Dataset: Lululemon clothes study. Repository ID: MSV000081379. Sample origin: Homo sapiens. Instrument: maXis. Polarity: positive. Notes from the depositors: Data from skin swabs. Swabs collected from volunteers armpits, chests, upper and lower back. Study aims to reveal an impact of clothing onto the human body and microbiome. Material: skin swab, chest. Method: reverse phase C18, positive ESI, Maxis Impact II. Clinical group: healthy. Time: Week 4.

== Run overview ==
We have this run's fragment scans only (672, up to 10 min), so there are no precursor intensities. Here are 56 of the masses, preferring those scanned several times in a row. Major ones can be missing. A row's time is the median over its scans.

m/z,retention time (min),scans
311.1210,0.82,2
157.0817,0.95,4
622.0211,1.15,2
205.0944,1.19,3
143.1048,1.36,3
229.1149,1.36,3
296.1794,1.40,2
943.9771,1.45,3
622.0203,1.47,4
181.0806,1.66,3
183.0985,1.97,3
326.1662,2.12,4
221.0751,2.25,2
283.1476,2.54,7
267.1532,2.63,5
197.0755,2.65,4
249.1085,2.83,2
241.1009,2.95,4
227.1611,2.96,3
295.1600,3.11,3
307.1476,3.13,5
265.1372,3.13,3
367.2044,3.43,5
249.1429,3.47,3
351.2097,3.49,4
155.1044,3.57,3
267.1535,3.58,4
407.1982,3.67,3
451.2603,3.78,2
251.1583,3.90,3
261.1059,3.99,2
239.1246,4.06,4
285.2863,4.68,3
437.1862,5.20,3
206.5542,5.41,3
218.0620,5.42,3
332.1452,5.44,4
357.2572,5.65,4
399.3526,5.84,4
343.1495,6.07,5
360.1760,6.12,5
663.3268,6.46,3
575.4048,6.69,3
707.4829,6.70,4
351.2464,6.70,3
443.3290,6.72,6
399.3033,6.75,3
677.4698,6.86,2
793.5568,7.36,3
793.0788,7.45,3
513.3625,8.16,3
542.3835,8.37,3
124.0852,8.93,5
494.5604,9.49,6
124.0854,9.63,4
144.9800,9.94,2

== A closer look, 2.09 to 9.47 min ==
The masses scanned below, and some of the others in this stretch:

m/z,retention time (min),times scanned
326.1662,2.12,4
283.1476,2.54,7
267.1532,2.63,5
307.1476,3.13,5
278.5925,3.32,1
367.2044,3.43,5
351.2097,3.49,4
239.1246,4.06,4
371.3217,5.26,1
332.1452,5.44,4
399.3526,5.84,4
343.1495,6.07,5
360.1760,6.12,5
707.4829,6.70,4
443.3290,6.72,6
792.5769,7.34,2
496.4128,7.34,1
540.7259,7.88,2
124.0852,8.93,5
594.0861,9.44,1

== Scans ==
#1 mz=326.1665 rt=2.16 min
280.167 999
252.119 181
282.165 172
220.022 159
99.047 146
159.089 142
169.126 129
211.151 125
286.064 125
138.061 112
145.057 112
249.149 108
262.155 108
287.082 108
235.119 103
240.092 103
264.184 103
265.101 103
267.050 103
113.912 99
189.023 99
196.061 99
Best ion formula, uncertain: C15H24N3O5+. A better scan would help confirm this.

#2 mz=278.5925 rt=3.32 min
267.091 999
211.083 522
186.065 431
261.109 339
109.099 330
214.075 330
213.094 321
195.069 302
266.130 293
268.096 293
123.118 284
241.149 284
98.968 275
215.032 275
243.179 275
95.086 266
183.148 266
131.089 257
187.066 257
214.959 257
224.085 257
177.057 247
No formula scored well. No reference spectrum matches.

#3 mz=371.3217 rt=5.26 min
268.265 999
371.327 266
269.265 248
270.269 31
Best ion formula, uncertain: C21H43N2O3+. A better scan would help confirm this.
Annotated peaks:
268.265 C17H34NO+
371.327 precursor

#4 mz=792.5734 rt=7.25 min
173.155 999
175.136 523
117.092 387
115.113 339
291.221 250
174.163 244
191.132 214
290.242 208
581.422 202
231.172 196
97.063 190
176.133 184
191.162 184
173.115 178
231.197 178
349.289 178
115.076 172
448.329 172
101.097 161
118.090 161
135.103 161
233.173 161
Best ion formula, uncertain: C42H83NO10P+.
Annotated peaks:
97.063 C6H9O+
101.097 C6H13O+
115.076 C6H11O2+
115.113 C7H15O+
117.092 C6H13O2+
135.103 C6H15O3+
173.155 C10H21O2+
231.172 C16H23O+
231.197 C13H27O3+
233.173 C12H25O4+
448.329 C23H46NO7+

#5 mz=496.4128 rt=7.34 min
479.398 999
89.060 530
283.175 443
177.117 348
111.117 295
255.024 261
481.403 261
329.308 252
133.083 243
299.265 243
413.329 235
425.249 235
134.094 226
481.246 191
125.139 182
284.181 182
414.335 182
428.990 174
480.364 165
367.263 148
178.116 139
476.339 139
Fragments with one fitting formula: 111.117 C8H15+, 89.060 C4H9O2+. Commonly read as 89.060 (polyethylene glycol unit), though other structures fit. No formula scored well. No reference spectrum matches.

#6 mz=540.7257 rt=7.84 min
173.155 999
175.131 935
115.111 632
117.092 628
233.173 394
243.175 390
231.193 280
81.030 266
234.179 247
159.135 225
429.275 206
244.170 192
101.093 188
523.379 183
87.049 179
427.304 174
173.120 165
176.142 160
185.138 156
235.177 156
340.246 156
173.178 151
Fragments with one fitting formula: 173.178 C8H21N4+. No formula scored well. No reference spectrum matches.

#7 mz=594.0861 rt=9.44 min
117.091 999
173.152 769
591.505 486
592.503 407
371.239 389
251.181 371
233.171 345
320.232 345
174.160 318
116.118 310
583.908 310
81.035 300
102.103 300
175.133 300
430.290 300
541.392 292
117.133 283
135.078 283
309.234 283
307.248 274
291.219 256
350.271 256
Fragments with one fitting formula: 174.160 C8H20N3O+, 116.118 C5H14N3+, 102.103 C4H12N3+. No formula scored well. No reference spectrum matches.

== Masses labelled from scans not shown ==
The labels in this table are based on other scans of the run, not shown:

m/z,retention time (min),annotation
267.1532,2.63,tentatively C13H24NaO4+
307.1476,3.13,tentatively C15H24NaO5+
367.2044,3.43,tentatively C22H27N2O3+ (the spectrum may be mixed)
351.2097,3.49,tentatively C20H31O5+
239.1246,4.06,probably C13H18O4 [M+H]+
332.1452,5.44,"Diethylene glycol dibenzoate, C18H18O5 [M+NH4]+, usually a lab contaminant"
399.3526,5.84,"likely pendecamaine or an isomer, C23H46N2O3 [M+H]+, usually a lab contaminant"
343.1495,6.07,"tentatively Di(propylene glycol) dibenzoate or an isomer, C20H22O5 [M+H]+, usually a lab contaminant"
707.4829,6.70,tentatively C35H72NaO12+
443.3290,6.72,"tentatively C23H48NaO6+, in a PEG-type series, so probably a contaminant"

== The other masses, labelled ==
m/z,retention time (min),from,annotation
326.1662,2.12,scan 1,tentatively C15H24N3O5+
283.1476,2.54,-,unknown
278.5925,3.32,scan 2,unknown
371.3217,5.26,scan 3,tentatively C21H43N2O3+
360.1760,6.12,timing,"probably [M+NH4]+ of the molecule that gives 343.1495 (tentatively Di(propylene glycol) dibenzoate or an isomer), usually a lab contaminant"
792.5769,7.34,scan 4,tentatively C42H83NO10P+
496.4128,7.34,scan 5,unknown
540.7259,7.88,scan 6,unknown
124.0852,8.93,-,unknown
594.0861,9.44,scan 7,unknown

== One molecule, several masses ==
- At 6.07 min, 2 masses probably come from one molecule, tentatively Di(propylene glycol) dibenzoate or an isomer (C20H22O5), usually a lab contaminant: 343.1495 [M+H]+ and 360.1760 [M+NH4]+.